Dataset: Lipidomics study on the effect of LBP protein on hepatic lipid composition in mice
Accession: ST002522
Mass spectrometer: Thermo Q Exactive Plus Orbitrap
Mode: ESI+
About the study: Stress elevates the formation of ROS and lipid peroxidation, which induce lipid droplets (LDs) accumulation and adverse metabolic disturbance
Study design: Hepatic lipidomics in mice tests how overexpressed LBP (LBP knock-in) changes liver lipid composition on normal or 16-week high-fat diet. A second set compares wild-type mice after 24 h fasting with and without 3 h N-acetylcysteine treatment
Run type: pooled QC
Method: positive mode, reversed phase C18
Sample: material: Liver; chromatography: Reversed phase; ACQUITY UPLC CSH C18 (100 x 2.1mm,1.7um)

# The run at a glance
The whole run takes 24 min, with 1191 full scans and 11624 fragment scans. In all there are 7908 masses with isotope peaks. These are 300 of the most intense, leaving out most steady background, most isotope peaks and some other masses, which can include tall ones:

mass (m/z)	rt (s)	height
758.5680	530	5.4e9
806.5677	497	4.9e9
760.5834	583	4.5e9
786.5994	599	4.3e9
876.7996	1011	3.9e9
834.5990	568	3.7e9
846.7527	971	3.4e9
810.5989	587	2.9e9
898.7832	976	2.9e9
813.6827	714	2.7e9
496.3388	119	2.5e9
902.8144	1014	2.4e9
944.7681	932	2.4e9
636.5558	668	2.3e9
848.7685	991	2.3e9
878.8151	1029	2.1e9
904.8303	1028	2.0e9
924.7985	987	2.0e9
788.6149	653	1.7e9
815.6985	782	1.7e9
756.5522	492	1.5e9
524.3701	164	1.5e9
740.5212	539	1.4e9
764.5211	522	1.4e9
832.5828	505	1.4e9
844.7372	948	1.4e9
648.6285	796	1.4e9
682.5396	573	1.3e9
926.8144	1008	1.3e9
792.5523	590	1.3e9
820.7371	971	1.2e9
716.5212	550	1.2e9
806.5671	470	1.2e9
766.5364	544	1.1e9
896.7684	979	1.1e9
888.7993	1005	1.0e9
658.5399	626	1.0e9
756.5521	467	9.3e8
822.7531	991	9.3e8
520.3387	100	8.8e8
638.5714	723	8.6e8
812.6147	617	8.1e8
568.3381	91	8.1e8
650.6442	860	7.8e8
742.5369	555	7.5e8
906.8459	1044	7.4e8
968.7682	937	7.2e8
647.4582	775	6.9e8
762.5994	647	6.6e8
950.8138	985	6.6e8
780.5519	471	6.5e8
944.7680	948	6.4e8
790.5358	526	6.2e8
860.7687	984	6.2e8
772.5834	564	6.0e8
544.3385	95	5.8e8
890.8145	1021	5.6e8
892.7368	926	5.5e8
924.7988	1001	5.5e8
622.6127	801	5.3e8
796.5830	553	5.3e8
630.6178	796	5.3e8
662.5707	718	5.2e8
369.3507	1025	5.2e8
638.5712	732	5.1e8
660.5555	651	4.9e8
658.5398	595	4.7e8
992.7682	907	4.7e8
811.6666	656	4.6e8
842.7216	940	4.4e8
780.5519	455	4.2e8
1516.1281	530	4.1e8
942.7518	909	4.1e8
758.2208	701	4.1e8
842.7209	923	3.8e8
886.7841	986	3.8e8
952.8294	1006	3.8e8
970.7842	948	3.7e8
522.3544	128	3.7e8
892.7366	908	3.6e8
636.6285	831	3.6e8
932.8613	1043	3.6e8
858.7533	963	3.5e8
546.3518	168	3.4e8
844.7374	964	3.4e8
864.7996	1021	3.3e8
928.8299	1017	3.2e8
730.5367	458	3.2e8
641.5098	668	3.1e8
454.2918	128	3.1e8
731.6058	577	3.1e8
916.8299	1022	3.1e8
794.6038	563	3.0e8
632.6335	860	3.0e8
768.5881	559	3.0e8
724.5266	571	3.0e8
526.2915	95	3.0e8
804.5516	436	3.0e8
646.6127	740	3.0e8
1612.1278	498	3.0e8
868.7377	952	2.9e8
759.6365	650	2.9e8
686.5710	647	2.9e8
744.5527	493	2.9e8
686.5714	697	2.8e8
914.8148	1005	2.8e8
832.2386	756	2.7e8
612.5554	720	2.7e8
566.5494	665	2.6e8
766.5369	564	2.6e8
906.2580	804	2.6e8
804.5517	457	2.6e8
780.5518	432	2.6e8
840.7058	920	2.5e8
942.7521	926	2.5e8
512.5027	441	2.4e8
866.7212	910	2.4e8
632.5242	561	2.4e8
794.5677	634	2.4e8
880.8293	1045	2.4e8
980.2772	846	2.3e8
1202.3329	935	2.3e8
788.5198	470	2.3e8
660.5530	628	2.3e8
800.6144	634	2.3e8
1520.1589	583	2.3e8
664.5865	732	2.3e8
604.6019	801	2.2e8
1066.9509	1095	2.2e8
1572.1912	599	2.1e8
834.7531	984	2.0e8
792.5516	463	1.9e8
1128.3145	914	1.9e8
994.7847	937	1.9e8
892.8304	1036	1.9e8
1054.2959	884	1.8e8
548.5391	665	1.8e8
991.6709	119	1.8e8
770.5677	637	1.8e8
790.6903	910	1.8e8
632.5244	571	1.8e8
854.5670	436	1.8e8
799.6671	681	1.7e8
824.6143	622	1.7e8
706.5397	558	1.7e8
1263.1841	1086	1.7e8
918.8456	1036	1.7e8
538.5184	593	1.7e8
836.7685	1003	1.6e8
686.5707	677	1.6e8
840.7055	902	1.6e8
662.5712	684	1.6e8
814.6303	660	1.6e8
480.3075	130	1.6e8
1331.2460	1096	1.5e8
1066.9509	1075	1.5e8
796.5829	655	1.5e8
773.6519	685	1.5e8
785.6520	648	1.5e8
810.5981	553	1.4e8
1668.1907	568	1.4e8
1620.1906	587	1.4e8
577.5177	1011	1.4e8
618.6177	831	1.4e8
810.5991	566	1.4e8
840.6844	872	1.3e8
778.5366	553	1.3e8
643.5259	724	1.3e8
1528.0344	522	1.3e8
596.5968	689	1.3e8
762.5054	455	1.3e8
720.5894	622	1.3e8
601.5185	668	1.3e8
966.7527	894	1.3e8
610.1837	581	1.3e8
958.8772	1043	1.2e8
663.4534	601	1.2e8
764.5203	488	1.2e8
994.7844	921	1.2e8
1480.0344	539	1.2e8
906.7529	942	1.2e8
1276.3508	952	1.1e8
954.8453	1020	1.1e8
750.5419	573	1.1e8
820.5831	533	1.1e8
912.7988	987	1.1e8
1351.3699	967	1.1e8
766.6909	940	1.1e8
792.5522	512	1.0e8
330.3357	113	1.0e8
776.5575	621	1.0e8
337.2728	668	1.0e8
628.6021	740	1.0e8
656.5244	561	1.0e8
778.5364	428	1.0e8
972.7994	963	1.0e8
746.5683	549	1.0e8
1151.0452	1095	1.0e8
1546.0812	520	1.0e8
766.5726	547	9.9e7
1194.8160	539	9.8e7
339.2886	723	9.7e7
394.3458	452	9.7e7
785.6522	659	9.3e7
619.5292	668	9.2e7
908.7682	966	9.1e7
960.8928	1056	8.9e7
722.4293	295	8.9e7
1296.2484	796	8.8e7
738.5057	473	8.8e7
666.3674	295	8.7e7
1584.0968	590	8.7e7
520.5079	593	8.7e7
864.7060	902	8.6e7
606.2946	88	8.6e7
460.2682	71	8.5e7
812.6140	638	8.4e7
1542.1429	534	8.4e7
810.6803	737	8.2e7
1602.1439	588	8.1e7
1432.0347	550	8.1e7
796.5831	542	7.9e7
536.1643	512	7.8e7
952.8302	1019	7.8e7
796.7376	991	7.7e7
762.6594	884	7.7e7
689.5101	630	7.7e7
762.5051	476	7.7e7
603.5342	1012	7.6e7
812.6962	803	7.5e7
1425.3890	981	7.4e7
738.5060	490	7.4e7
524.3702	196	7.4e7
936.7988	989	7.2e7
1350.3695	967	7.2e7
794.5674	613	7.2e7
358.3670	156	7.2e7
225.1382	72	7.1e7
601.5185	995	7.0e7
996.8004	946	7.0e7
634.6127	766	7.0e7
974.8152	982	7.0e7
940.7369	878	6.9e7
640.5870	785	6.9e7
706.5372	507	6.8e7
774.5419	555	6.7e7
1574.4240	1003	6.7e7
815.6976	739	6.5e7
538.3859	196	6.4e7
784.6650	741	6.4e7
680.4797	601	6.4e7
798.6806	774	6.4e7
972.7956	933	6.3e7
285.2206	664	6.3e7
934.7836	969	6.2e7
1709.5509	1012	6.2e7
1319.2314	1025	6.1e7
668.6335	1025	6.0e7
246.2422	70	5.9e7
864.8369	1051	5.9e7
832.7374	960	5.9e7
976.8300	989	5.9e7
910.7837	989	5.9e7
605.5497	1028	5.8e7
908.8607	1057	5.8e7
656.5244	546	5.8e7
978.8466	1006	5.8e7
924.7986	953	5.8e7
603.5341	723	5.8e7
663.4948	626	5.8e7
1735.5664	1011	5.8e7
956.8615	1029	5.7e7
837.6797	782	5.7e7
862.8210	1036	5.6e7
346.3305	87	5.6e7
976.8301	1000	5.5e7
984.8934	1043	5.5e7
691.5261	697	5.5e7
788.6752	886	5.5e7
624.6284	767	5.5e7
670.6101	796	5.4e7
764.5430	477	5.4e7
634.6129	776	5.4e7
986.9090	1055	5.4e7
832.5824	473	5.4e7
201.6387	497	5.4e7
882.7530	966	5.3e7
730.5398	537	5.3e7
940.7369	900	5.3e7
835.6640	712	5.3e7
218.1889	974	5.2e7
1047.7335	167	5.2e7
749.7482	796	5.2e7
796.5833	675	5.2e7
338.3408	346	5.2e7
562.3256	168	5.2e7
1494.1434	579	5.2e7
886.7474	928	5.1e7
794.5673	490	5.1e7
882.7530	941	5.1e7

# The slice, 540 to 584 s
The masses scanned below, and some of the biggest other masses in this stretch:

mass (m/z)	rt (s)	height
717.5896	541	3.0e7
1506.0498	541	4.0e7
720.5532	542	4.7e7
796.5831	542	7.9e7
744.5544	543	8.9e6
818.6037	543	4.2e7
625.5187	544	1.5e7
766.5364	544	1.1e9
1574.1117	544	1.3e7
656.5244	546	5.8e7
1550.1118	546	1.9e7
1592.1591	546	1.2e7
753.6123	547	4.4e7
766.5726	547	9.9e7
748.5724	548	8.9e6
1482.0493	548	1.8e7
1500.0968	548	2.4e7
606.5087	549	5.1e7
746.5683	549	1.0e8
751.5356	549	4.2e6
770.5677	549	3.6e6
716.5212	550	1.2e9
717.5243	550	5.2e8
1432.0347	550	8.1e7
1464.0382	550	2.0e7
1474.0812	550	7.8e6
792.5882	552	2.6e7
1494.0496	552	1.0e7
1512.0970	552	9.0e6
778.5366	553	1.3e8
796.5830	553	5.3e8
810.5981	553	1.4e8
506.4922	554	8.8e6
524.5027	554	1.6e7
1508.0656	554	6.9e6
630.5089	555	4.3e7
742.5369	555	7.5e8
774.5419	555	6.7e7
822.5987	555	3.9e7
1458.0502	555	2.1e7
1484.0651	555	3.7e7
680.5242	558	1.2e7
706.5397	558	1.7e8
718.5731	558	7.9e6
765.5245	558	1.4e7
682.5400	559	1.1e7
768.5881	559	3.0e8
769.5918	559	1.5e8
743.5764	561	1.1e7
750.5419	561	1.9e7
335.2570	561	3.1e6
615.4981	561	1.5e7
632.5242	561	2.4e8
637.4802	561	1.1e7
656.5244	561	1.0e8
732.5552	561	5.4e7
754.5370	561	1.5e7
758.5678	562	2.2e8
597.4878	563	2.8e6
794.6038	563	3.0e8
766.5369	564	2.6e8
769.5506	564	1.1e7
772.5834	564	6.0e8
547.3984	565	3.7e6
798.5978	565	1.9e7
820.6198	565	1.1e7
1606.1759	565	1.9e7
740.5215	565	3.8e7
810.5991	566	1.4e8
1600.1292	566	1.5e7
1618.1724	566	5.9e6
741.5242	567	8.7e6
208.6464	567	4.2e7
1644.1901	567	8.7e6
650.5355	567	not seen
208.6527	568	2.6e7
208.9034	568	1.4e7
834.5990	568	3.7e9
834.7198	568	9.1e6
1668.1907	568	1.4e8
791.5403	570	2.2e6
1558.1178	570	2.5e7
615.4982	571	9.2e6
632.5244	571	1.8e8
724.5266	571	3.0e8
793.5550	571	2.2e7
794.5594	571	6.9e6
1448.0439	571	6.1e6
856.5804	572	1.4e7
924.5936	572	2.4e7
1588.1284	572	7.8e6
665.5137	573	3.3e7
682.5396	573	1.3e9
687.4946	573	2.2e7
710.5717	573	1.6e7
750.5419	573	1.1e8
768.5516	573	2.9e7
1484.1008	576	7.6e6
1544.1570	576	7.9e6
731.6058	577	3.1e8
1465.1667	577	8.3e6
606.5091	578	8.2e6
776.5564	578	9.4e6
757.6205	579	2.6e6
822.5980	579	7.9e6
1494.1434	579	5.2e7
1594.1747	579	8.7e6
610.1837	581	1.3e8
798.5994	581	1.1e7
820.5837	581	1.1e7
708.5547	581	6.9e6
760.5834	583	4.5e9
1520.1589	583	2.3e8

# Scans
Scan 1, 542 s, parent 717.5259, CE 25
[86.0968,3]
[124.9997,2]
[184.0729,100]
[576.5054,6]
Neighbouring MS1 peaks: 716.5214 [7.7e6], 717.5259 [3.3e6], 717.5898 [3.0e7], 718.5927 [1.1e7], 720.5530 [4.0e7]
Best ion formula, uncertain: C39H75NO8P+. What was isolated is the M+1 isotope of that ion. Confidence 0.84. The spectrum may be mixed.

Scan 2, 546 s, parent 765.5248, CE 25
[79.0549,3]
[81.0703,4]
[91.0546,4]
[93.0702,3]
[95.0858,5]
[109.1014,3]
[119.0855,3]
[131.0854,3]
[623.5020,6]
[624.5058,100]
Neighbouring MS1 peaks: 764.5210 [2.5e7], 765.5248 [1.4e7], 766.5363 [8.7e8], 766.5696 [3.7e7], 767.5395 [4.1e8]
Ion formula C43H75NO8P+; adduct and structure open. What was isolated is the M+1 isotope of that ion. Confidence 0.93.

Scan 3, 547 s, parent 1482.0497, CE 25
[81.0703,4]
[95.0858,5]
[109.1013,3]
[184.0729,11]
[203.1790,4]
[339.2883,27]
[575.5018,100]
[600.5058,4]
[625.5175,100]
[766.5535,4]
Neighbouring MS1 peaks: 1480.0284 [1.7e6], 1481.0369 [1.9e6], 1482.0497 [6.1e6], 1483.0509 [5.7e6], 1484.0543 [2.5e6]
Best ion formula, uncertain: C80H152N2NaO16P2+. Another ion of the same compound would help confirm this. Some main peaks are unassigned, so the spectrum may be mixed.

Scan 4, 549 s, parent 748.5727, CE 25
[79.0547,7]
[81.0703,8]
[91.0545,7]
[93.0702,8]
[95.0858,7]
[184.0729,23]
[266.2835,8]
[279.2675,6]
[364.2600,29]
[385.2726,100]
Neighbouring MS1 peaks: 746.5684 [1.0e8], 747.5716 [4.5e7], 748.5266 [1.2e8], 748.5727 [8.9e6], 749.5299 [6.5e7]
Fragments with one fitting formula: 95.0858 C7H11+, 93.0702 C7H9+, 91.0545 C7H7+, 81.0703 C6H9+, 79.0547 C6H7+. No formula scored well. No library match. The spectrum may be mixed.

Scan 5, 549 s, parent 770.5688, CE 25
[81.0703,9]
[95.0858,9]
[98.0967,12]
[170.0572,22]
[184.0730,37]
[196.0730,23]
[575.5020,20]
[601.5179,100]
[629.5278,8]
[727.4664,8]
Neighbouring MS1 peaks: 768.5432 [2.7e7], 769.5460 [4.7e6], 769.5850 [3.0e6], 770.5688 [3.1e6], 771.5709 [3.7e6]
Fragments with one fitting formula: 98.0967 C6H12N+, 95.0858 C7H11+, 81.0703 C6H9+. No formula scored well. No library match.

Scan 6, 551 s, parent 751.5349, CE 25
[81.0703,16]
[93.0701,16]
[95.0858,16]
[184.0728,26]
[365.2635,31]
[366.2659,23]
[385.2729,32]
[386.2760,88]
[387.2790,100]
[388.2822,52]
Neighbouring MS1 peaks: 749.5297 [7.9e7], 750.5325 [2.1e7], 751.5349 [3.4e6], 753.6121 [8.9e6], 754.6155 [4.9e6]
Fragments with one fitting formula: 95.0858 C7H11+, 93.0701 C7H9+, 81.0703 C6H9+. No formula scored well. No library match.

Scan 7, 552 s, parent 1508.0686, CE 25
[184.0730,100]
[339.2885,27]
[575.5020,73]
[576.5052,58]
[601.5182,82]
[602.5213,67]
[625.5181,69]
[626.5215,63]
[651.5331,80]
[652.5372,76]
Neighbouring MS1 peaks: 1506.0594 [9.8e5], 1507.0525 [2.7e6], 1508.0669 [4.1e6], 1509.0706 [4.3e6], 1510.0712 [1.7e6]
Best ion formula, uncertain: C84H153N2O16P2+. Another ion of the same compound would help confirm this. Some main peaks are unassigned, so the spectrum may be mixed.

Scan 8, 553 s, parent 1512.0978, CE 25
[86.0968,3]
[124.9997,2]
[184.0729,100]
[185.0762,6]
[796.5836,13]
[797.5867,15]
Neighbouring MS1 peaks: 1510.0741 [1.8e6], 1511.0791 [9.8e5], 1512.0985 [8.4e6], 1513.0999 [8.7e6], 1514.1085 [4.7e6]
Likely the lipid PC 34:3 (C42H78NO8P, [2M+H]+). Another ion of the same compound would help confirm this. Confidence 0.83.
Peaks:
  184.0729 C5H15NO4P+

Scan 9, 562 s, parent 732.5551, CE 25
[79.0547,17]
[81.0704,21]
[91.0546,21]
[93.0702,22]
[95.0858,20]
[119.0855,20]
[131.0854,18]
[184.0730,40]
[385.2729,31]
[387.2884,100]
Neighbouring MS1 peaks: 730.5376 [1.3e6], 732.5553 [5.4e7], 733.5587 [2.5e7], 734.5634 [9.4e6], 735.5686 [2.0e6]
[M+NH4]+ of DG 22:5_22:6, C47H70O5 (rule-based lipid annotation).
Peaks:
  79.0547 C6H7+
  81.0704 C6H9+
  91.0546 C7H7+
  93.0702 C7H9+
  95.0858 C7H11+
  119.0855 C9H11+
  131.0854 C10H11+
  385.2729 C25H37O3+

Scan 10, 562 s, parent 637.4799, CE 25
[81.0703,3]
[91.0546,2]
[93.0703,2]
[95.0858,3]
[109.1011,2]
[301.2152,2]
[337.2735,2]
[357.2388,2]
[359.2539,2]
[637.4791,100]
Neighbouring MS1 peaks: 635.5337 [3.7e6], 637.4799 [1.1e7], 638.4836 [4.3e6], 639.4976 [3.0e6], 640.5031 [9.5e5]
Likely formula C39H66O5 ([M+Na]+, ion C39H66NaO5+). Confidence 0.84.
Peaks:
  81.0703 C6H9+
  91.0546 C7H7+
  93.0703 C7H9+
  95.0858 C7H11+
  109.1011 C8H13+
  301.2152 C18H30NaO2+
  637.4791 C39H66NaO5+ precursor

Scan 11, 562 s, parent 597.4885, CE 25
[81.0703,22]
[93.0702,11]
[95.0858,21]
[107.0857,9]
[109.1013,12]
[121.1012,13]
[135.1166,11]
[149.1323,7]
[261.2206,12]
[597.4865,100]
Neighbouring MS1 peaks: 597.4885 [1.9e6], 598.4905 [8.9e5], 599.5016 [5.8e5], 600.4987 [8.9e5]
Best ion formula, uncertain: C39H65O4+.
Peaks:
  81.0703 C6H9+
  93.0702 C7H9+
  95.0858 C7H11+
  107.0857 C8H11+
  109.1013 C8H13+
  121.1012 C9H13+
  135.1166 C10H15+
  149.1323 C11H17+
  597.4865 C39H65O4+ precursor

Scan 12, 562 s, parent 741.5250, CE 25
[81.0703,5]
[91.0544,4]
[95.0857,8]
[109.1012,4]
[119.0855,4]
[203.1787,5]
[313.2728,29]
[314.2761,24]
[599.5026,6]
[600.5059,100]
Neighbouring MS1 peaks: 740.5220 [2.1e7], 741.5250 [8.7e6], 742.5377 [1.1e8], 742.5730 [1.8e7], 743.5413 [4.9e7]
Ion formula C41H75NO8P+; adduct and structure open. What was isolated is the M+1 isotope of that ion. Confidence 0.96.

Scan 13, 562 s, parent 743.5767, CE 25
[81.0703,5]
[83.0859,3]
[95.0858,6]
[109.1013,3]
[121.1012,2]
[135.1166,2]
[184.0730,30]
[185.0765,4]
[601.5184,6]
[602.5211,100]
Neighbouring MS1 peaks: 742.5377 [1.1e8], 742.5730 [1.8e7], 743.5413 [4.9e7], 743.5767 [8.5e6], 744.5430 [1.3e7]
Likely the lipid PC O-34:3 (C42H80NO7P, [M+H]+). What was isolated is the M+1 isotope of that ion. Confidence 0.82. The spectrum may be mixed.

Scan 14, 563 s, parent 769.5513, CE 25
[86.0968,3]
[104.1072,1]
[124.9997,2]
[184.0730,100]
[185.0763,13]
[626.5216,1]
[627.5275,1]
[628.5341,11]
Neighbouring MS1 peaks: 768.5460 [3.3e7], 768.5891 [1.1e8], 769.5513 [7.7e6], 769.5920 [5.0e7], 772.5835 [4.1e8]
Best ion formula, uncertain: C42H78N2O8P+. This scan alone may not settle the call. Confidence 0.69. The spectrum may be mixed.
Peaks:
  184.0730 C5H15NO4P+
  628.5341 C40H70NO4+

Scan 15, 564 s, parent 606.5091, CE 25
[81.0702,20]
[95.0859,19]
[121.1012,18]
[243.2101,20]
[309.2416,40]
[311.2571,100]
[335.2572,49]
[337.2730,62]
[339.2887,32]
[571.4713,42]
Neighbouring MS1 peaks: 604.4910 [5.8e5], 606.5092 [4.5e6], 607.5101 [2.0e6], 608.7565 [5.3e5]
[M+NH4]+ of DG 34:4, C37H64O5 (rule-based lipid annotation). Only the total of carbons and double bonds is known.
Peaks:
  81.0702 C6H9+
  95.0859 C7H11+
  121.1012 C9H13+
  337.2730 C21H37O3+
  339.2887 C21H39O3+
  571.4713 C37H63O4+

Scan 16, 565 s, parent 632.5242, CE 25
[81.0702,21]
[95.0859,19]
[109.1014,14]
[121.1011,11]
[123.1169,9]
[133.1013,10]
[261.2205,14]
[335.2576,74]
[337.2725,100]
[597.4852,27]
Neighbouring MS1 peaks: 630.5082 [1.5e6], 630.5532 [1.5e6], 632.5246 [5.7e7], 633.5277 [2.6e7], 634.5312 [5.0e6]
Elutes with scan 10, and together they fit one molecule, C39H66O5, as [M+Na]+ there and [M+NH4]+ here. [M+NH4]+ of DG 18:2_18:3, C39H66O5 (rule-based lipid annotation).
Peaks:
  81.0702 C6H9+
  95.0859 C7H11+
  109.1014 C8H13+
  121.1011 C9H13+
  123.1169 C9H15+
  133.1013 C10H13+
  335.2576 C21H35O3+

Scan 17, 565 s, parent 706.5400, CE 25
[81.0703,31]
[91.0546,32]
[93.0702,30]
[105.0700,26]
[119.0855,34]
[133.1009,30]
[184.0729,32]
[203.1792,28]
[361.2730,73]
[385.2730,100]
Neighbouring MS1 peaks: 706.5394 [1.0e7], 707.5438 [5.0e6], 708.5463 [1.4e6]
[M+NH4]+ of C45H68O5. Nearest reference: DG 20:4_22:6; the fit is partial. Double-bond positions are not determined.
Peaks:
  105.0700 C8H9+
  119.0855 C9H11+
  133.1009 C10H13+
  203.1792 C15H23+
  361.2730 C23H37O3+
  385.2730 C25H37O3+

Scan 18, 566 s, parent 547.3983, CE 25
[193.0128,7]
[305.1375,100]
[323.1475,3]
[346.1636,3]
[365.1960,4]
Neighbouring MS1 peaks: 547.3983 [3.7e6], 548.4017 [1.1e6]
Ion formula C33H55O6+; adduct and structure open. This scan alone may not settle the call.

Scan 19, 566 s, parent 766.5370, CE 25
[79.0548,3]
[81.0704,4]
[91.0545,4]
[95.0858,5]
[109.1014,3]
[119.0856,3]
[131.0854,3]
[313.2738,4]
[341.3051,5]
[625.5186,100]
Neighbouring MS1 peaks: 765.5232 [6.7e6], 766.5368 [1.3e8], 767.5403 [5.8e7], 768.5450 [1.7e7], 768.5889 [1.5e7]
Lipid: PE 38:5 (C43H76NO8P, [M+H]+).
Peaks:
  81.0704 C6H9+
  95.0858 C7H11+
  341.3051 C21H41O3+

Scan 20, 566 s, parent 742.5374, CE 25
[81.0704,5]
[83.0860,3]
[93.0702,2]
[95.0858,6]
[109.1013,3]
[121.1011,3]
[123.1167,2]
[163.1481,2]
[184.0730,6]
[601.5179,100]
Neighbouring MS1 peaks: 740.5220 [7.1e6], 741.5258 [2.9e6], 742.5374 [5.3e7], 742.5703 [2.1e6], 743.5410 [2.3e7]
Ion formula C41H77NO8P+; adduct and structure open. Confidence 1.00.
Peaks:
  81.0704 C6H9+
  95.0858 C7H11+
  184.0730 C5H15NO4P+
  601.5179 C39H69O4+

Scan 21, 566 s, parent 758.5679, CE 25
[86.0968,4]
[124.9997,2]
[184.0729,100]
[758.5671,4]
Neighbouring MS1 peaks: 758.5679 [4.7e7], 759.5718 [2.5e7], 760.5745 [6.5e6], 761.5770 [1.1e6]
Lipid PC 34:2 (C42H80NO8P, [M+H]+); chains and positions are not fixed. Confidence 0.99.
Peaks:
  184.0729 C5H15NO4P+
  758.5671 C42H81NO8P+ precursor

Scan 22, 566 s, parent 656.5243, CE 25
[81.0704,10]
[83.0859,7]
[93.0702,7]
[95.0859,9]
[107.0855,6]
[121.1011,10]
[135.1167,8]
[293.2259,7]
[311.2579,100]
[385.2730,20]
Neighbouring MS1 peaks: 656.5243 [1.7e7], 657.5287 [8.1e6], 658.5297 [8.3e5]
[M+NH4]+ of DG 16:1_22:6, C41H66O5 (rule-based lipid annotation).
Peaks:
  81.0704 C6H9+
  83.0859 C6H11+
  93.0702 C7H9+
  95.0859 C7H11+
  107.0855 C8H11+
  121.1011 C9H13+
  135.1167 C10H15+
  293.2259 C22H29+
  311.2579 C19H35O3+
  385.2730 C25H37O3+

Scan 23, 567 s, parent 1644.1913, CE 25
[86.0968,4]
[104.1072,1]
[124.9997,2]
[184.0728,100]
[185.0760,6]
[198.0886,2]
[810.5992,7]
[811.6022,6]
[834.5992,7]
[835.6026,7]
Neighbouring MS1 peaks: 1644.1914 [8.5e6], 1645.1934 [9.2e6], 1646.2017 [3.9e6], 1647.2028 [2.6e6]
Best ion formula, uncertain: C94H169N2O16P2+.
Peaks:
  86.0968 C5H12N+
  184.0728 C5H15NO4P+

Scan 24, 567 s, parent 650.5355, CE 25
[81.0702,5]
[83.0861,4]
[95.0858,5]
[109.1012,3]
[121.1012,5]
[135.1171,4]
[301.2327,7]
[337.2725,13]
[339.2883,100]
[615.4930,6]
Ion formula C39H72NO6+; adduct and structure open.

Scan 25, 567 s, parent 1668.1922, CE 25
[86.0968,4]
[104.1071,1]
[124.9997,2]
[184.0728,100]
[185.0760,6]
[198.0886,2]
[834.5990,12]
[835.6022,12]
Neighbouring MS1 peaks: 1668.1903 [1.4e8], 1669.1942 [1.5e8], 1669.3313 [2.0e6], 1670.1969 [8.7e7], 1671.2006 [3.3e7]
Lipid PC 40:6 (C48H84NO8P, [2M+H]+); chains and positions are not fixed. Another ion of the same compound would help confirm this. Confidence 0.90.
Peaks:
  86.0968 C5H12N+
  184.0728 C5H15NO4P+

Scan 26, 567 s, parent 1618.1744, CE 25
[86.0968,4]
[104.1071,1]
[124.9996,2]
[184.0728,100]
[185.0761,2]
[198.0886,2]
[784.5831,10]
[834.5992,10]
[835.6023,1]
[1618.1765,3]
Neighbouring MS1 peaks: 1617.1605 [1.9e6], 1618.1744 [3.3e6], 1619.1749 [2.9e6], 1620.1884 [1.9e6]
Best ion formula, uncertain: C90H168N2NaO16P2+.
Peaks:
  86.0968 C5H12N+
  1618.1765 C90H168N2NaO16P2+ precursor

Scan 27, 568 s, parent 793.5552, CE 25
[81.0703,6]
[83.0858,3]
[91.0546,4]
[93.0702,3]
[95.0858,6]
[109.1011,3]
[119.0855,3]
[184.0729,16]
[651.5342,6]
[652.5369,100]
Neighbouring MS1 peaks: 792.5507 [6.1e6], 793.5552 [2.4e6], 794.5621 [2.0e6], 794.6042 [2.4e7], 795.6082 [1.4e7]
Ion formula C45H79NO8P+; adduct and structure open. Confidence 0.97. Likely class: Glycerophospholipids. What was isolated is the M+1 isotope of that ion.

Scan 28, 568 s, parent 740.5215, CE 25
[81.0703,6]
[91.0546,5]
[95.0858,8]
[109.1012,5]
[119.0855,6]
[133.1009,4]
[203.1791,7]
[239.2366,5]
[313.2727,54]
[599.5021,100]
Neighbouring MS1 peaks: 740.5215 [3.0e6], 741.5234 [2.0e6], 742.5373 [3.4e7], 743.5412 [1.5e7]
Level 3: PE 36:4 | C41H74NO8P | [M+H]+. Sum composition; the individual chains are not resolved.
Peaks:
  81.0703 C6H9+
  91.0546 C7H7+
  95.0858 C7H11+
  109.1012 C8H13+
  119.0855 C9H11+
  133.1009 C10H13+
  203.1791 C15H23+
  239.2366 C16H31O+
  599.5021 C39H67O4+

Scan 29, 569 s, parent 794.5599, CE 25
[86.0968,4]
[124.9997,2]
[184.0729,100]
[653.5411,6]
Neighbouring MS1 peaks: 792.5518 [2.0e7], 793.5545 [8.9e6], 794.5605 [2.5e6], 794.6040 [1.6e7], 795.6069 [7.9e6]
Best ion formula, uncertain: C45H79NO8P+. What was isolated is the M+2 isotope of that ion. Confidence 0.53. The spectrum may be mixed.

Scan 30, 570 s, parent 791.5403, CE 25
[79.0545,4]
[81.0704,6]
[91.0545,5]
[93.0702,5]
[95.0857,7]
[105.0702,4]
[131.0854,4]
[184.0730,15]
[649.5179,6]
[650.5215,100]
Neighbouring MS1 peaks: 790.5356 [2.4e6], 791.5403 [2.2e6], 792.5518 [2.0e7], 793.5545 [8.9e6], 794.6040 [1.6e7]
Ion formula C45H77NO8P+; adduct and structure open. Confidence 0.94. Likely class: Glycerophospholipids. What was isolated is the M+1 isotope of that ion.

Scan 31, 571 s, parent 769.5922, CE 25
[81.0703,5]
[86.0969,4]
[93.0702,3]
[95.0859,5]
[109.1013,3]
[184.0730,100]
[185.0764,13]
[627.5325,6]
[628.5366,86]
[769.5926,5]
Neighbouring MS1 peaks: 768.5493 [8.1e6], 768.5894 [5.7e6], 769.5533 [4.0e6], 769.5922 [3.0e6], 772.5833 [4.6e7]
Likely the lipid LPC 36:4 (C44H82NO7P, [M+H]+). What was isolated is the M+1 isotope of that ion. Confidence 0.85. The spectrum may be mixed.

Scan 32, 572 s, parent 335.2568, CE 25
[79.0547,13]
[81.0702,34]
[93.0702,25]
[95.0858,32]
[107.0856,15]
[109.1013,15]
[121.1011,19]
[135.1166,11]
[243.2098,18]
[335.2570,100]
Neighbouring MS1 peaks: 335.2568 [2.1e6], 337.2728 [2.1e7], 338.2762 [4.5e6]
Comes out with scan 16, which has this ion among its fragments, so it may be a piece formed before the scan. Going by this scan only: Tentatively the lipid MG 18:3 (C21H36O4, [M+H-H2O]+). Confidence 0.56.
Peaks:
  79.0547 C6H7+
  81.0702 C6H9+
  93.0702 C7H9+
  95.0858 C7H11+
  107.0856 C8H11+
  109.1013 C8H13+
  121.1011 C9H13+
  135.1166 C10H15+
  335.2570 C21H35O3+ precursor

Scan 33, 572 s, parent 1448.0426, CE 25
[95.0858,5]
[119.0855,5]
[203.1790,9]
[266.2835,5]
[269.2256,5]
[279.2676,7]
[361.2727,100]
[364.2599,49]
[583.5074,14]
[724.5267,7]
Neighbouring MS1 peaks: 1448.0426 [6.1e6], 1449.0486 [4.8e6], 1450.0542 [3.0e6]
Ion formula C82H149N2O14P2+; adduct and structure open. Another ion of the same compound would help confirm this.

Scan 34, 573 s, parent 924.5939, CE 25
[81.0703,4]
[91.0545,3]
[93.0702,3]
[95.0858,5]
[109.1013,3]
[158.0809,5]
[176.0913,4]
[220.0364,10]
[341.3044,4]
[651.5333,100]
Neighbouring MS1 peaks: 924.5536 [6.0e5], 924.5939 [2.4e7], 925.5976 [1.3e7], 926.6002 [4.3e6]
Best ion formula, uncertain: C50H87NO12P+. Confidence 0.58.
Peaks:
  95.0858 C7H11+
  158.0809 C7H12NO3+

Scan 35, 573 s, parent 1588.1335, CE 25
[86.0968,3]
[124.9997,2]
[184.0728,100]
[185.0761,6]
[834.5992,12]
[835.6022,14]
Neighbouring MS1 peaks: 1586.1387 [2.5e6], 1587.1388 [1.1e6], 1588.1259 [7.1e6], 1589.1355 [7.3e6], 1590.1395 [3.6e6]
Best ion formula, uncertain: C90H161N2O16P2+.
Peaks:
  184.0728 C5H15NO4P+

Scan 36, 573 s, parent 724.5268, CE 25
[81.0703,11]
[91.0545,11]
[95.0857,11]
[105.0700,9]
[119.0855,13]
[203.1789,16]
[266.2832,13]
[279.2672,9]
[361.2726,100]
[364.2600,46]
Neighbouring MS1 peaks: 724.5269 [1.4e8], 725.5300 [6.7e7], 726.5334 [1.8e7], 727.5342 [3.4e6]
Ion formula C41H75NO7P+; adduct and structure open.

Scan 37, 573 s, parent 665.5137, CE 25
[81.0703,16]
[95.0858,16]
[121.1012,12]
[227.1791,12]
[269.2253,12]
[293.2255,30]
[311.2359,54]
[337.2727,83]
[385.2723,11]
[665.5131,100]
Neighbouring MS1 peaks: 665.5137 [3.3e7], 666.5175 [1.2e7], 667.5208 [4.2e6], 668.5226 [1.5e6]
Ion formula C43H69O5+; adduct and structure open.

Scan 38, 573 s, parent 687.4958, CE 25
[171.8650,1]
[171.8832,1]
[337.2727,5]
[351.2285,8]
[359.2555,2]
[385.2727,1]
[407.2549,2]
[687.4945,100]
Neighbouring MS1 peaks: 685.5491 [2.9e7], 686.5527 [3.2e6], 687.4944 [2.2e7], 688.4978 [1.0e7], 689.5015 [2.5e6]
Appears at about the same time as scan 37, and together they fit one molecule, C43H68O5, as [M+H]+ there and [M+Na]+ here. The ion is then C43H68NaO5+.
Peaks:
  337.2727 C19H38NaO3+
  359.2555 C21H36NaO3+
  385.2727 C23H38NaO3+
  407.2549 C25H36NaO3+
  687.4945 C43H68NaO5+ precursor

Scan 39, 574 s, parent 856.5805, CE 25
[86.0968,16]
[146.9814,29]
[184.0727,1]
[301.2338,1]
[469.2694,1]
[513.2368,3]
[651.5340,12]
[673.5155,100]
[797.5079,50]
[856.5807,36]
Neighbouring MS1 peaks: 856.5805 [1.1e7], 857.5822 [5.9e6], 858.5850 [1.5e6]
Tentatively the lipid PC 40:6 (C48H84NO8P, [M+Na]+). Confidence 0.61.
Peaks:
  86.0968 C5H12N+
  146.9814 C2H5NaO4P+
  797.5079 C45H75NaO8P+
  856.5807 C48H84NNaO8P+ precursor

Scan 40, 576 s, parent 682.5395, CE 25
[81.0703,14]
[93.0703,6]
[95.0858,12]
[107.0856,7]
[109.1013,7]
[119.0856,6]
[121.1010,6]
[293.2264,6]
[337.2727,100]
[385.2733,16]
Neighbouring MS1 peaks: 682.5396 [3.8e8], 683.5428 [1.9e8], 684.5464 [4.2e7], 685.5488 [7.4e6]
Comes out with scan 37, and the two masses fit one molecule, C43H68O5, as [M+H]+ there and [M+NH4]+ here. [M+NH4]+ of DG 18:2_22:6, C43H68O5 (rule-based lipid annotation). Double-bond positions are not determined.
Peaks:
  81.0703 C6H9+
  93.0703 C7H9+
  95.0858 C7H11+
  107.0856 C8H11+
  109.1013 C8H13+
  119.0856 C9H11+
  121.1010 C9H13+
  293.2264 C22H29+
  385.2733 C25H37O3+

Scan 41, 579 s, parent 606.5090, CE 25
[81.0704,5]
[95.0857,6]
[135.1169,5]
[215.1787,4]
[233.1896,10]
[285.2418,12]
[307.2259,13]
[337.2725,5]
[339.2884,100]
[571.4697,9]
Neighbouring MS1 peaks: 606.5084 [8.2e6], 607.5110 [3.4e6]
diacylglycerol; DG 16:3_18:1; C37H64O5; [M+NH4]+. Double-bond positions are not determined.
Peaks:
  81.0704 C6H9+
  95.0857 C7H11+
  135.1169 C10H15+
  233.1896 C16H25O+
  285.2418 C17H33O3+

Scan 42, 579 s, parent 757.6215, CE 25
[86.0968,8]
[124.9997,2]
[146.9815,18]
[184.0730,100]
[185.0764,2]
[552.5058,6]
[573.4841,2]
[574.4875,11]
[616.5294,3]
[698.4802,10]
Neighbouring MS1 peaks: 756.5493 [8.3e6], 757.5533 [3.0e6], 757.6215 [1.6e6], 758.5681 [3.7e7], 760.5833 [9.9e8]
Lipid SM 38:2;O2 (C43H85N2O6P, [M+H]+); chains and positions are not fixed. Confidence 0.99.
Peaks:
  86.0968 C5H12N+
  184.0730 C5H15NO4P+

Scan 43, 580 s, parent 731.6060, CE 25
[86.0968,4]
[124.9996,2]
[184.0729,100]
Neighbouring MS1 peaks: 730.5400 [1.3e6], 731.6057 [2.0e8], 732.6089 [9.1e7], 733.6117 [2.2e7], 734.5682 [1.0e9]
Ion formula C41H84N2O6P+; adduct and structure open. Confidence 1.00.
Peaks:
  184.0729 C5H15NO4P+

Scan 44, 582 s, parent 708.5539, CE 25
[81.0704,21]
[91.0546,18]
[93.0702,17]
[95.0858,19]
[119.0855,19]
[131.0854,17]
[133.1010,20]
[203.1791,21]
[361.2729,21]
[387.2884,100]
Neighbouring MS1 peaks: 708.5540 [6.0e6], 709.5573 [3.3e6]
Lipid: DG 20:4_22:5 (C45H70O5, [M+NH4]+). Double-bond positions are not determined.
Peaks:
  81.0704 C6H9+
  91.0546 C7H7+
  93.0702 C7H9+
  95.0858 C7H11+
  119.0855 C9H11+
  131.0854 C10H11+
  133.1010 C10H13+
  203.1791 C15H23+
  361.2729 C23H37O3+

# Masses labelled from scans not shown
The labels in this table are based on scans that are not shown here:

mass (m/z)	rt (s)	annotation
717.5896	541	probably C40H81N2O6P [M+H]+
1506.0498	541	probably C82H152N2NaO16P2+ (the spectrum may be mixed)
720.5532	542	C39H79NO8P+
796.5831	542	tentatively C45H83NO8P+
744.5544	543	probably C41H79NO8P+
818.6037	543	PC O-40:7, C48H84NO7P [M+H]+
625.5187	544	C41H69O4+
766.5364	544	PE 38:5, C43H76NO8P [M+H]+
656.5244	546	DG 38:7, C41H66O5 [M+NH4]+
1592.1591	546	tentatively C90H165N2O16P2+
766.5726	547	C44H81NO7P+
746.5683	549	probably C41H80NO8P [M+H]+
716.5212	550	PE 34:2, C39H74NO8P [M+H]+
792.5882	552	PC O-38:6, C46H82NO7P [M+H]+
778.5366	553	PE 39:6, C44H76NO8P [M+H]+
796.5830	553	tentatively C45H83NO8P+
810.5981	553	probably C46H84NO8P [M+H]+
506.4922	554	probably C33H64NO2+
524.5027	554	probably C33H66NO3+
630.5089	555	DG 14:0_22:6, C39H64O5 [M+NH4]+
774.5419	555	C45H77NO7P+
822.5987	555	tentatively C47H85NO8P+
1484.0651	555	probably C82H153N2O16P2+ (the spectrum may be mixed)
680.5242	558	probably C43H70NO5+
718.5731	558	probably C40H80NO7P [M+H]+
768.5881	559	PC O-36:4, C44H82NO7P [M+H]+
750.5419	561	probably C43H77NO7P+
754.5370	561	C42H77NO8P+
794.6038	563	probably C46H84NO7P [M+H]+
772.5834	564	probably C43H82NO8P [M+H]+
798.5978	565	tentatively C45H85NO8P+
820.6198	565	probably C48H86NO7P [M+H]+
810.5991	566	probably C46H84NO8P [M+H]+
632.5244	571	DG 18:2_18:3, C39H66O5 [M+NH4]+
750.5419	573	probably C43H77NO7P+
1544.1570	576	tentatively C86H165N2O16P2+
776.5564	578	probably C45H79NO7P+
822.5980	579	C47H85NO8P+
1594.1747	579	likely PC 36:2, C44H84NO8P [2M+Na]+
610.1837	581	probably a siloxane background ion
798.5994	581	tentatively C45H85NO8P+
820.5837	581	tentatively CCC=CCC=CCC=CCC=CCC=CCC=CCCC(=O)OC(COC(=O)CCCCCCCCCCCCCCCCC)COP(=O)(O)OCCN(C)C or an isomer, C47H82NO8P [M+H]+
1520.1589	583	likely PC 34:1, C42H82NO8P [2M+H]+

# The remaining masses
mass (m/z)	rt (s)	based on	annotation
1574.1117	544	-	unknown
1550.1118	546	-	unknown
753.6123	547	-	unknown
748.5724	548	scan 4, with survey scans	probably an isotope peak of 746.5683
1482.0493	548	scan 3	tentatively C80H152N2NaO16P2+ (the spectrum may be mixed)
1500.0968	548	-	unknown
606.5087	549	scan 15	DG 34:4, C37H64O5 [M+NH4]+
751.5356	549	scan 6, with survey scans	probably an isotope peak of 748.5263
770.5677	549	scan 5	unknown
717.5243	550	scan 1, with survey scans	probably an isotope peak of 716.5212
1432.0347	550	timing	probably [2M+H]+ of the molecule that gives 716.5212 (PE 34:2)
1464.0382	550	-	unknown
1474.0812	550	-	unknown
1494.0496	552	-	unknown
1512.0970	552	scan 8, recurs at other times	likely PC 34:3, C42H78NO8P [2M+H]+ (perhaps background, or a peak's tail)
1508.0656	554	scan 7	tentatively C84H153N2O16P2+ (the spectrum may be mixed)
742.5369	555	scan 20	C41H77NO8P+
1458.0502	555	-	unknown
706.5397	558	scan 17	tentatively DG 20:4_22:6 or an isomer, C45H68O5 [M+NH4]+
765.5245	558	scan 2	perhaps an isotope peak of C43H75NO8P+
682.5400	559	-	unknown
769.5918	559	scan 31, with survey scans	probably an isotope peak of 768.5881
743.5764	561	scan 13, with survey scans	probably an isotope peak of 742.5726
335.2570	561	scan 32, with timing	tentatively MG 18:3, C21H36O4 [M+H-H2O]+, though it may just be an in-source fragment of the molecule that gives 632.5242 (DG 18:2_18:3)
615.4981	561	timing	probably [M+H]+ of the molecule that gives 632.5242 (DG 18:2_18:3)
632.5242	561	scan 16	DG 18:2_18:3, C39H66O5 [M+NH4]+
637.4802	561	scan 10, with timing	probably [M+Na]+ of the molecule that gives 632.5242 (DG 18:2_18:3)
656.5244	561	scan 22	DG 16:1_22:6, C41H66O5 [M+NH4]+
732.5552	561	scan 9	DG 22:5_22:6, C47H70O5 [M+NH4]+
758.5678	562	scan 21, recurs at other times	PC 34:2, C42H80NO8P [M+H]+ (perhaps background, or a peak's tail)
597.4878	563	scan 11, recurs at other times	tentatively C39H65O4+ (perhaps background, or a peak's tail)
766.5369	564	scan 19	PE 38:5, C43H76NO8P [M+H]+
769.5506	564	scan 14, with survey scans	probably an isotope peak of 766.5369, and not the ion that its scan alone suggests
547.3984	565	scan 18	probably C33H55O6+
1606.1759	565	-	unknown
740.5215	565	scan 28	PE 36:4, C41H74NO8P [M+H]+
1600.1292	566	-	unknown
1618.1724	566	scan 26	tentatively C90H168N2NaO16P2+
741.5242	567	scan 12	perhaps an isotope peak of C41H75NO8P+
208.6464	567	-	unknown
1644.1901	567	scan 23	tentatively C94H169N2O16P2+
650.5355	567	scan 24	probably C39H72NO6+ (not in the survey scan, so doubtful)
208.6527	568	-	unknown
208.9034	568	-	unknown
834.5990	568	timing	probably [M+H]+ of the molecule that gives 1668.1907 (likely PC 40:6)
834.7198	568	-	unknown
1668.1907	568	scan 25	likely PC 40:6, C48H84NO8P [2M+H]+
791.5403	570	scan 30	perhaps an isotope peak of C45H77NO8P+
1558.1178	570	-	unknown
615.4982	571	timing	probably [M+H]+ of the molecule that gives 632.5244 (DG 18:2_18:3)
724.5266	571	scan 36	probably C41H75NO7P+
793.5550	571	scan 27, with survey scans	probably an isotope peak of 792.5520
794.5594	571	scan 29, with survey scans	probably an isotope peak of 792.5520
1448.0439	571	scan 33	probably C82H149N2O14P2+
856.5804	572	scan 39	tentatively PC 40:6, C48H84NO8P [M+Na]+
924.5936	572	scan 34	tentatively C50H87NO12P+
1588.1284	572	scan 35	tentatively C90H161N2O16P2+
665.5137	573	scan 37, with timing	probably [M+H]+ of the molecule that gives 682.5396 (DG 18:2_22:6)
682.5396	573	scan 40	DG 18:2_22:6, C43H68O5 [M+NH4]+
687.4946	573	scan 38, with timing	probably [M+Na]+ of the molecule that gives 682.5396 (DG 18:2_22:6)
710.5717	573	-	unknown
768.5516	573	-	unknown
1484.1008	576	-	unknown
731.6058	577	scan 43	C41H84N2O6P+
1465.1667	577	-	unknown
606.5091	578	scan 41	DG 16:3_18:1, C37H64O5 [M+NH4]+
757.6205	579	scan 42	SM 38:2;O2, C43H85N2O6P [M+H]+
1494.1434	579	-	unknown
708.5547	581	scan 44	DG 20:4_22:5, C45H70O5 [M+NH4]+
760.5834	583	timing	probably [M+H]+ of the molecule that gives 1520.1589 (likely PC 34:1)

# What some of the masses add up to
- At 550 s, 2 masses probably come from one molecule, PE 34:2 (C39H74NO8P): 716.5212 [M+H]+ and 1432.0347 [2M+H]+.
- At 561 s, 3 masses probably come from one molecule, DG 18:2_18:3 (C39H66O5): 632.5242 [M+NH4]+, 615.4981 [M+H]+ and 637.4802 [M+Na]+.
- At 568 s, 2 masses probably come from one molecule, likely PC 40:6 (C48H84NO8P): 1668.1907 [2M+H]+ and 834.5990 [M+H]+.
- At 571 s, 2 masses probably come from one molecule, DG 18:2_18:3 (C39H66O5): 632.5244 [M+NH4]+ and 615.4982 [M+H]+.
- At 573 s, 3 masses probably come from one molecule, DG 18:2_22:6 (C43H68O5): 682.5396 [M+NH4]+, 665.5137 [M+H]+ and 687.4946 [M+Na]+.
- At 583 s, 2 masses probably come from one molecule, likely PC 34:1 (C42H82NO8P): 1520.1589 [2M+H]+ and 760.5834 [M+H]+.